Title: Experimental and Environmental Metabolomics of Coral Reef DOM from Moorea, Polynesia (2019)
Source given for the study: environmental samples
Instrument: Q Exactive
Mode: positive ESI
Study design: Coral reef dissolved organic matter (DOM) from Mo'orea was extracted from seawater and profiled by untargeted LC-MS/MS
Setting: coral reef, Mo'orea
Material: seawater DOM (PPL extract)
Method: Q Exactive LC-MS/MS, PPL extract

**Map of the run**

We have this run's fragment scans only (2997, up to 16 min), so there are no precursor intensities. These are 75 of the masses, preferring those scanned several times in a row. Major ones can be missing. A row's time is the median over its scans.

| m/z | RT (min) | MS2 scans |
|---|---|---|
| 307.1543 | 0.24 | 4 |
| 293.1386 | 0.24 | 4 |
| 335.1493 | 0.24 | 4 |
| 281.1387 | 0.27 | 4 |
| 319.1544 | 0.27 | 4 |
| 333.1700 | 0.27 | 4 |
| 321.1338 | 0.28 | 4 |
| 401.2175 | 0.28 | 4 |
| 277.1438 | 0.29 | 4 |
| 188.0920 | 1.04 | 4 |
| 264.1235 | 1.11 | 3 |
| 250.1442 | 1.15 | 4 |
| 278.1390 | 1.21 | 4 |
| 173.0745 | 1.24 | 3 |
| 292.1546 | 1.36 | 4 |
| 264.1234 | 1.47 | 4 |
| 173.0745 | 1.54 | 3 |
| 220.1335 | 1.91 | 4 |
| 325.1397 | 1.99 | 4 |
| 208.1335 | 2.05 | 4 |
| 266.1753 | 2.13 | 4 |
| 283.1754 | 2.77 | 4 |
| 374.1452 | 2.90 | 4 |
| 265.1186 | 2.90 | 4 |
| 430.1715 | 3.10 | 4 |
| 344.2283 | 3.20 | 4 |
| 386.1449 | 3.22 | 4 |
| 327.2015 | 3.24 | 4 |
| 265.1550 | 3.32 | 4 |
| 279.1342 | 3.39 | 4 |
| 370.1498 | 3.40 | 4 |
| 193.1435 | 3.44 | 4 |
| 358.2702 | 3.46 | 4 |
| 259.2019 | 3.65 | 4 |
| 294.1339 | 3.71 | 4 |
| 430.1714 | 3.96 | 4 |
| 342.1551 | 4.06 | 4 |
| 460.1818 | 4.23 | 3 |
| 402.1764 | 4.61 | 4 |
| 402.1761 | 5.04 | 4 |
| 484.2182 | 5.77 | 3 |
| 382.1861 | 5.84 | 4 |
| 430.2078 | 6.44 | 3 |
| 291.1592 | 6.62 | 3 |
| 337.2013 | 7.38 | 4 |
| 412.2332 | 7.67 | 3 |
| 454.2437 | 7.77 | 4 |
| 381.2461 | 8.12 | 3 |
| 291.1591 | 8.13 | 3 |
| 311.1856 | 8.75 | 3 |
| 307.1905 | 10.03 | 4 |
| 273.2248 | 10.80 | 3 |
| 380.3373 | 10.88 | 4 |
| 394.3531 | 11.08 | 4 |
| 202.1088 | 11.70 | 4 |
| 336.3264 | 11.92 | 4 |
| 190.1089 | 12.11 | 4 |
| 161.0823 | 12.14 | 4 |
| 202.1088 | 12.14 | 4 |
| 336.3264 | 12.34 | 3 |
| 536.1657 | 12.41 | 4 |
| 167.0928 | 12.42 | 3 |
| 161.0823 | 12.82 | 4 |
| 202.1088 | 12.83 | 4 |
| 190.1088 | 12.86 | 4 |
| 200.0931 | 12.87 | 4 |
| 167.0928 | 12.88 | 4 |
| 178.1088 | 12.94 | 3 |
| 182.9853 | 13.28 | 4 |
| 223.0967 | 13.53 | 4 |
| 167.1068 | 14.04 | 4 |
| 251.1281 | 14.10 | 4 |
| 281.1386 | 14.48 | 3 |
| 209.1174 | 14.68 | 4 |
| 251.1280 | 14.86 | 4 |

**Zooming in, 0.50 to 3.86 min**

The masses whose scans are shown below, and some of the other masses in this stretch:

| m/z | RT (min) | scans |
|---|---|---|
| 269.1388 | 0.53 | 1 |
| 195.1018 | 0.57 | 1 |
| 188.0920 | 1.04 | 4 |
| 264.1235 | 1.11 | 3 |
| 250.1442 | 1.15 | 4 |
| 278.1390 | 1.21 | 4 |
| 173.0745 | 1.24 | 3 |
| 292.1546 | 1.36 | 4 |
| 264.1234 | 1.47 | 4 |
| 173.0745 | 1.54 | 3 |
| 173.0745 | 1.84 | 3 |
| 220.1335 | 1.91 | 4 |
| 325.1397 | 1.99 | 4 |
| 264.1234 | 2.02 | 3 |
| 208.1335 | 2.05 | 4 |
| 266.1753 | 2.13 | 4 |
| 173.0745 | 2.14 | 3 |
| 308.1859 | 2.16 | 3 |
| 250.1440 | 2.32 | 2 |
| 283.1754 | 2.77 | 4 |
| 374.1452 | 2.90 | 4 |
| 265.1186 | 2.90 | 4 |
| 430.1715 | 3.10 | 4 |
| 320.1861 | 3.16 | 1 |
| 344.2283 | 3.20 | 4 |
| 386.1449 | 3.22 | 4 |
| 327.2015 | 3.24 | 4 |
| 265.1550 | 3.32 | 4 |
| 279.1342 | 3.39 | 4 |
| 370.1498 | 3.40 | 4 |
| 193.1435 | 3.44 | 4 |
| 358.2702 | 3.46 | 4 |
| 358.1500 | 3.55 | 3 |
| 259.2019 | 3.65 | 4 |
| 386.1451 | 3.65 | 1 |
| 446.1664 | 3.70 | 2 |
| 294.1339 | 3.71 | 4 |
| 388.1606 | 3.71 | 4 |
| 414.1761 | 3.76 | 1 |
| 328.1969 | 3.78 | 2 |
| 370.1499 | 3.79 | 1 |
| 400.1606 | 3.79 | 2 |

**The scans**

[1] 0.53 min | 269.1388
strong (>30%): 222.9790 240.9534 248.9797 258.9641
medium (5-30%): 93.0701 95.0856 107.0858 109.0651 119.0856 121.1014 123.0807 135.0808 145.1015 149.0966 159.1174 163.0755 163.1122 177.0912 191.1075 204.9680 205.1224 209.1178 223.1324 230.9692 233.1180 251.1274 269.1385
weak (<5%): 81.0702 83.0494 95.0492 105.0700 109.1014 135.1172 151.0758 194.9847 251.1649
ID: Tentative composition C14H21O5+. Much of the strong signal is not assigned to this ion.

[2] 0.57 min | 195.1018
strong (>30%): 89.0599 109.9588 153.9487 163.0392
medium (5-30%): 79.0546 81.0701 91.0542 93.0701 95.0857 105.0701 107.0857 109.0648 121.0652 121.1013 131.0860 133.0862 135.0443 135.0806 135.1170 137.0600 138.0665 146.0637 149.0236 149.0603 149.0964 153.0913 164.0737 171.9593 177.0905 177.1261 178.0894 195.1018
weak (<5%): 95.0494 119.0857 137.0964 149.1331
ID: Likely formula C11H14O3 ([M+H]+, ion C11H15O3+).

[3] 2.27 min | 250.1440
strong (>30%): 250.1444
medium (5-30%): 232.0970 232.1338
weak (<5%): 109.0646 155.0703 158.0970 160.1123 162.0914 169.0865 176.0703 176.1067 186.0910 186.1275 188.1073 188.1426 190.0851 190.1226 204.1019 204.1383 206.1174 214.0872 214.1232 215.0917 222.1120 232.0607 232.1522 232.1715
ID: Composition C14H20NO3+; not identified further. Confidence 1.00.
Fragment ions:
  109.0646: C7H9O+
  155.0703: C8H11O3+ loss of C6H9N
  158.0970: C11H12N+ loss of C3H8O3
  160.1123: C11H14N+ loss of C3H6O3
  162.0914: C10H12NO+ loss of C4H8O2
  169.0865: C9H13O3+ loss of C5H7N
  176.0703: C10H10NO2+ loss of C4H10O
  176.1067: C11H14NO+ loss of C3H6O2
  186.0910: C12H12NO+
  186.1275: C13H16N+ loss of CH2O2 + H2O
  188.1073: C12H14NO+ loss of C2H6O2
  190.1226: C12H16NO+ loss of C2H4O2
  204.1019: C12H14NO2+ loss of C2H6O
  204.1383: C13H18NO+ loss of CH2O2
  206.1174: C12H16NO2+ loss of C2H4O
  214.1232: C14H16NO+ loss of 2 H2O
  222.1120: C12H16NO3+ loss of C2H4
  232.1338: C14H18NO2+ loss of H2O
  250.1444: precursor

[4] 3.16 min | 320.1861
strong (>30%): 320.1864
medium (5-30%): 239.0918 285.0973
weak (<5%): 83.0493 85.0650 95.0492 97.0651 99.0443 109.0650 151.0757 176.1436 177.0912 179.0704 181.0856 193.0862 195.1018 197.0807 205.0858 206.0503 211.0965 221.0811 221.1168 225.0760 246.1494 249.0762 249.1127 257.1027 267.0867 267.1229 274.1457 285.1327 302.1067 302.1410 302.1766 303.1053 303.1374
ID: Precursor loses H2O to 302.1766. By mass alone: 151.0757 C9H11O2+, 109.0650 C7H9O+, 99.0443 C5H7O2+, 97.0651 C6H9O+, 95.0492 C6H7O+, 85.0650 C5H9O+, 83.0493 C5H7O+.

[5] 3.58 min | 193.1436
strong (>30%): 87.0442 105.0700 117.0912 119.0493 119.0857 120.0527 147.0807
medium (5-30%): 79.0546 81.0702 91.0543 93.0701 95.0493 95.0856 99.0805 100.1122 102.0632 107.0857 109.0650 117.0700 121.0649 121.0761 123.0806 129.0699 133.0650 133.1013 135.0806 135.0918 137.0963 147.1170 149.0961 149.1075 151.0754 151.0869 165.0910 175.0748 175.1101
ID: By mass alone: 149.1075 C9H13N2+, 135.0918 C8H11N2+, 121.0761 C7H9N2+, 117.0912 C6H13O2+, 100.1122 C6H14N+.

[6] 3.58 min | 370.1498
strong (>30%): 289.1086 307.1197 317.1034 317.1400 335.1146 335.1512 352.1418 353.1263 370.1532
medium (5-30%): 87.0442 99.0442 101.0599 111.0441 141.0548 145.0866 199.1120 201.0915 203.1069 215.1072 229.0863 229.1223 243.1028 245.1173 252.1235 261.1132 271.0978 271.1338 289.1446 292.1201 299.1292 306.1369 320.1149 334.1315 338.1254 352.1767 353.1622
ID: Composition C17H24NO8+; not identified further. A better scan would help confirm this.

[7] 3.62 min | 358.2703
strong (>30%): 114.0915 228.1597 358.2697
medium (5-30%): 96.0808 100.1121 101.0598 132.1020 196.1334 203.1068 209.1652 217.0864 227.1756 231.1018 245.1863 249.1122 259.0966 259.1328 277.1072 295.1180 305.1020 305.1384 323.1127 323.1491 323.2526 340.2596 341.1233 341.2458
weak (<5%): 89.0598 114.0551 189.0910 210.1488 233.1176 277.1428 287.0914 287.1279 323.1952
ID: Tentatively 6-[6-(6-aminohexanoylamino)hexanoylamino]hexanoic acid, NCCCCCC(=O)NCCCCCC(=O)NCCCCCC(=O)O (C18H35N3O4, [M+H]+).

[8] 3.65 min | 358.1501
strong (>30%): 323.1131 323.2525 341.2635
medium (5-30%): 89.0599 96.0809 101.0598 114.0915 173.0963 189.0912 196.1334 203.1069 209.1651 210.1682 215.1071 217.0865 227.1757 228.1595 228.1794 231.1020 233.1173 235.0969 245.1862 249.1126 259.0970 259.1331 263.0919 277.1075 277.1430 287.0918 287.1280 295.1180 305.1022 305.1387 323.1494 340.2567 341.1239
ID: Composition C16H24NO8+; not identified further. Confidence 0.99.
Fragment ions:
  89.0599: C4H9O2+
  101.0598: C5H9O2+
  173.0963: C12H13O+
  189.0912: C12H13O2+
  196.1334: C11H18NO2+
  203.1069: C13H15O2+
  215.1071: C14H15O2+
  217.0865: C13H13O3+
  228.1595: C12H22NO3+
  231.1020: C14H15O3+
  233.1173: C14H17O3+
  235.0969: C13H15O4+
  249.1126: C14H17O4+
  259.0970: C15H15O4+
  263.0919: C14H15O5+
  277.1075: C15H17O5+
  287.0918: C16H15O5+
  295.1180: C15H19O6+ loss of CH5NO2
  305.1022: C16H17O6+ loss of 2 H2O + NH3
  323.1131: C16H19O7+ loss of H2O + NH3
  341.1239: C16H21O8+ loss of NH3

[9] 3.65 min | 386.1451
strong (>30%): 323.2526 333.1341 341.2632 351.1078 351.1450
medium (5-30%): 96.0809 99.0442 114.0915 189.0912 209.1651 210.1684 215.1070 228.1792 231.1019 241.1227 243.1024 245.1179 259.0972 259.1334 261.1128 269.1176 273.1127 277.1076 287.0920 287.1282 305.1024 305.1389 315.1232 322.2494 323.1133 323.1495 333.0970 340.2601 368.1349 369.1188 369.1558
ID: Likely formula C17H20O9 ([M+NH4]+, ion C17H24NO9+). Much of the strong signal is not assigned to this ion.

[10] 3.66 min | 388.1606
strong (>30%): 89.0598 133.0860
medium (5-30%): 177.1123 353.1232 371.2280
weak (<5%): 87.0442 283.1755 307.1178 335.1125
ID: Likely formula C17H22O9 ([M+NH4]+, ion C17H26NO9+). Confidence 0.87.
Fragment ions:
  89.0598: C4H9O2+
  177.1123: C8H17O4+
  335.1125: C17H19O7+ loss of 2 H2O + NH3
  353.1232: C17H21O8+ loss of H2O + NH3

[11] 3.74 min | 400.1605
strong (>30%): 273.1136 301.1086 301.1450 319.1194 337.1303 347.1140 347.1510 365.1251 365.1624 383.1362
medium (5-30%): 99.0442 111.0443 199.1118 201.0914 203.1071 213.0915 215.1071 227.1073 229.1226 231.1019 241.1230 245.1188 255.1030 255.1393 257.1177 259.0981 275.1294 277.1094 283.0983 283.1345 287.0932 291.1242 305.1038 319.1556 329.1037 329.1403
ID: Likely formula C18H22O9 ([M+NH4]+, ion C18H26NO9+).

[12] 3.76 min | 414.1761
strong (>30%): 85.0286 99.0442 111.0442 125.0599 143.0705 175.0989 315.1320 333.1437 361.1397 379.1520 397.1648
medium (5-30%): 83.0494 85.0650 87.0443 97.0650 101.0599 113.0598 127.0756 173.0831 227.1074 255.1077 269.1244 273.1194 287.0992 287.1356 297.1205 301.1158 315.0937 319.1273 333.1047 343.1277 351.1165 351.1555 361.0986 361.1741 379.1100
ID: Composition C19H28NO9+; not identified further. A better scan would help confirm this. Confidence 0.98.
Fragment ions:
  83.0494: C5H7O+
  85.0286: C4H5O2+
  85.0650: C5H9O+
  87.0443: C4H7O2+
  97.0650: C6H9O+
  99.0442: C5H7O2+
  101.0599: C5H9O2+
  111.0442: C6H7O2+
  113.0598: C6H9O2+
  125.0599: C7H9O2+
  127.0756: C7H11O2+
  143.0705: C7H11O3+
  173.0831: C11H11NO+•
  175.0989: C11H13NO+•
  227.1074: C15H15O2+
  255.1077: C9H19O8+
  269.1244: C10H21O8+
  297.1205: C14H19NO6+•
  301.1158: C13H19NO7+•
  315.1320: C14H21NO7+•
  319.1273: C13H21NO8+•
  361.1741: C16H27NO8+•

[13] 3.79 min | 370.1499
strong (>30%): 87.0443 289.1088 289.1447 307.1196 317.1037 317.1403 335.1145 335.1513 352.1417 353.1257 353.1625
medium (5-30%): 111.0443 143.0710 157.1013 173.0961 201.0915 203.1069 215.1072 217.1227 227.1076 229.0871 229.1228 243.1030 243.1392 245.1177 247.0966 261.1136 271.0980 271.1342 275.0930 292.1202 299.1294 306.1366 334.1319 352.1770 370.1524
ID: Likely formula C17H20O8 ([M+NH4]+, ion C17H24NO8+).

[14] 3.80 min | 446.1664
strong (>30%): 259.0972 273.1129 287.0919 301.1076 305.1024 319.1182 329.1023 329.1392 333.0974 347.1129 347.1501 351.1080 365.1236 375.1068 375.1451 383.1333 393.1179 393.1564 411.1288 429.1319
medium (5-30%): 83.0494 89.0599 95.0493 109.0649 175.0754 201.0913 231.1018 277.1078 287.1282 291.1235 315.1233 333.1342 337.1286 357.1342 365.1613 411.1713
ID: Likely formula C19H24O11 ([M+NH4]+, ion C19H28NO11+). Confidence 0.90.
Fragment ions:
  83.0494: C5H7O+
  89.0599: C4H9O2+
  95.0493: C6H7O+
  109.0649: C7H9O+
  175.0754: C11H11O2+
  201.0913: C13H13O2+
  231.1018: C14H15O3+
  273.1129: C16H17O4+
  277.1078: C15H17O5+
  287.0919: C16H15O5+
  287.1282: C17H19O4+
  291.1235: C16H19O5+
  301.1076: C17H17O5+
  305.1024: C16H17O6+
  315.1233: C18H19O5+
  319.1182: C17H19O6+
  329.1023: C18H17O6+
  333.0974: C17H17O7+
  333.1342: C18H21O6+
  337.1286: C17H21O7+
  347.1129: C18H19O7+
  351.1080: C17H19O8+
  365.1236: C18H21O8+
  375.1068: C19H19O8+
  383.1333: C18H23O9+ loss of CH5NO2
  393.1179: C19H21O9+ loss of 2 H2O + NH3
  411.1288: C19H23O10+ loss of H2O + NH3

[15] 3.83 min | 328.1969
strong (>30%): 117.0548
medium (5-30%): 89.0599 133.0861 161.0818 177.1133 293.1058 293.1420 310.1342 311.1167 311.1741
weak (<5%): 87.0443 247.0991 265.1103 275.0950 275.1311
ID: Tentatively COC(=O)COCCOCCOCCOCCOCCO or a related isomer (C13H26O8, [M+NH4]+). Confidence 0.52.
Structure candidates for C13H26O8 [M+NH4]+, most likely first:
  COC(=O)COCCOCCOCCOCCOCCO (24%)
  other (76%)
Fragment ions:
  89.0599: C4H9O2+
  117.0548: C5H9O3+
  161.0818: C7H13O4+
  177.1133: C8H17O4+

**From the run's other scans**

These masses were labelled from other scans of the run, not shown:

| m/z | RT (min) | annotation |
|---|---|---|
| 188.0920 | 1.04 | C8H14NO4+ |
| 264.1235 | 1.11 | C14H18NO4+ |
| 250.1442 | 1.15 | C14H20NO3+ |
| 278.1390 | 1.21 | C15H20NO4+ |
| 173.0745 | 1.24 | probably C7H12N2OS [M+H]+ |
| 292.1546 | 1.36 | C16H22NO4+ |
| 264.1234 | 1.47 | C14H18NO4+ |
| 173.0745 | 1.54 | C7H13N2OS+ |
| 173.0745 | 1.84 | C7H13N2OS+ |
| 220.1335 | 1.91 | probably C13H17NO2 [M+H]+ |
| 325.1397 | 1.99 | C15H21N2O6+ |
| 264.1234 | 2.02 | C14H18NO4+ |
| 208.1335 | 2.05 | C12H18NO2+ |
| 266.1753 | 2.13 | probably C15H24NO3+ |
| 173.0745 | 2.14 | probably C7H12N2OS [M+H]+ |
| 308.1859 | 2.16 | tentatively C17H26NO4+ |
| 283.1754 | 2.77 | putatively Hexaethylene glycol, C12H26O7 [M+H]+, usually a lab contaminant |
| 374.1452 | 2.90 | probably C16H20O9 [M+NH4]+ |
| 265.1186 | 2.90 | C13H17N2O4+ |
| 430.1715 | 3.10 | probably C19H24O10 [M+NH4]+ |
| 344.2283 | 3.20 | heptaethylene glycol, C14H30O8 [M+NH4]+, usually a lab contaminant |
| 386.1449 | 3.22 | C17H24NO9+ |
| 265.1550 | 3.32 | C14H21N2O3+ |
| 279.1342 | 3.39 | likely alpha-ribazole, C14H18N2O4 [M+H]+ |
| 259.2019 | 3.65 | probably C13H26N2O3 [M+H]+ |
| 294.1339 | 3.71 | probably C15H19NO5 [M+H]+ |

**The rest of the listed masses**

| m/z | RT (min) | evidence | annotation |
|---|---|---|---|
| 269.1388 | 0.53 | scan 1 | tentatively C14H21O5+ (the spectrum may be mixed) |
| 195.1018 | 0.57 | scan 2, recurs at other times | probably C11H14O3 [M+H]+ (perhaps background, or a peak's tail) |
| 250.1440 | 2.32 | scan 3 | C14H20NO3+ |
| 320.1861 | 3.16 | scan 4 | unknown |
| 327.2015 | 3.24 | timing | probably [M+H]+ of the molecule that gives 344.2283 (heptaethylene glycol), usually a lab contaminant |
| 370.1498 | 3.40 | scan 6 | probably C17H24NO8+ |
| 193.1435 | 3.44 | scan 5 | unknown |
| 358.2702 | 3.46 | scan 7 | tentatively 6-[6-(6-aminohexanoylamino)hexanoylamino]hexanoic acid, C18H35N3O4 [M+H]+, usually a lab contaminant |
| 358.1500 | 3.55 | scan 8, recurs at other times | C16H24NO8+ (perhaps background, or a peak's tail) |
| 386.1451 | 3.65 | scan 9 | probably C17H20O9 [M+NH4]+ (the spectrum may be mixed) |
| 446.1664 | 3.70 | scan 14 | probably C19H24O11 [M+NH4]+ |
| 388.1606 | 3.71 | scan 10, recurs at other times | probably C17H22O9 [M+NH4]+ (perhaps background, or a peak's tail) |
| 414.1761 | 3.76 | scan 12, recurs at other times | probably C19H28NO9+ (perhaps background, or a peak's tail) |
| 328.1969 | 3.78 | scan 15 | tentatively COC(=O)COCCOCCOCCOCCOCCO or an isomer, C13H26O8 [M+NH4]+, usually a lab contaminant |
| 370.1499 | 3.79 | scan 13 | probably C17H20O8 [M+NH4]+ |
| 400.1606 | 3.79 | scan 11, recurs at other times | probably C18H22O9 [M+NH4]+ (perhaps background, or a peak's tail) |

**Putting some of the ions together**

- At 3.20 min, 2 masses probably come from one molecule, heptaethylene glycol (C14H30O8), usually a lab contaminant: 344.2283 [M+NH4]+ and 327.2015 [M+H]+.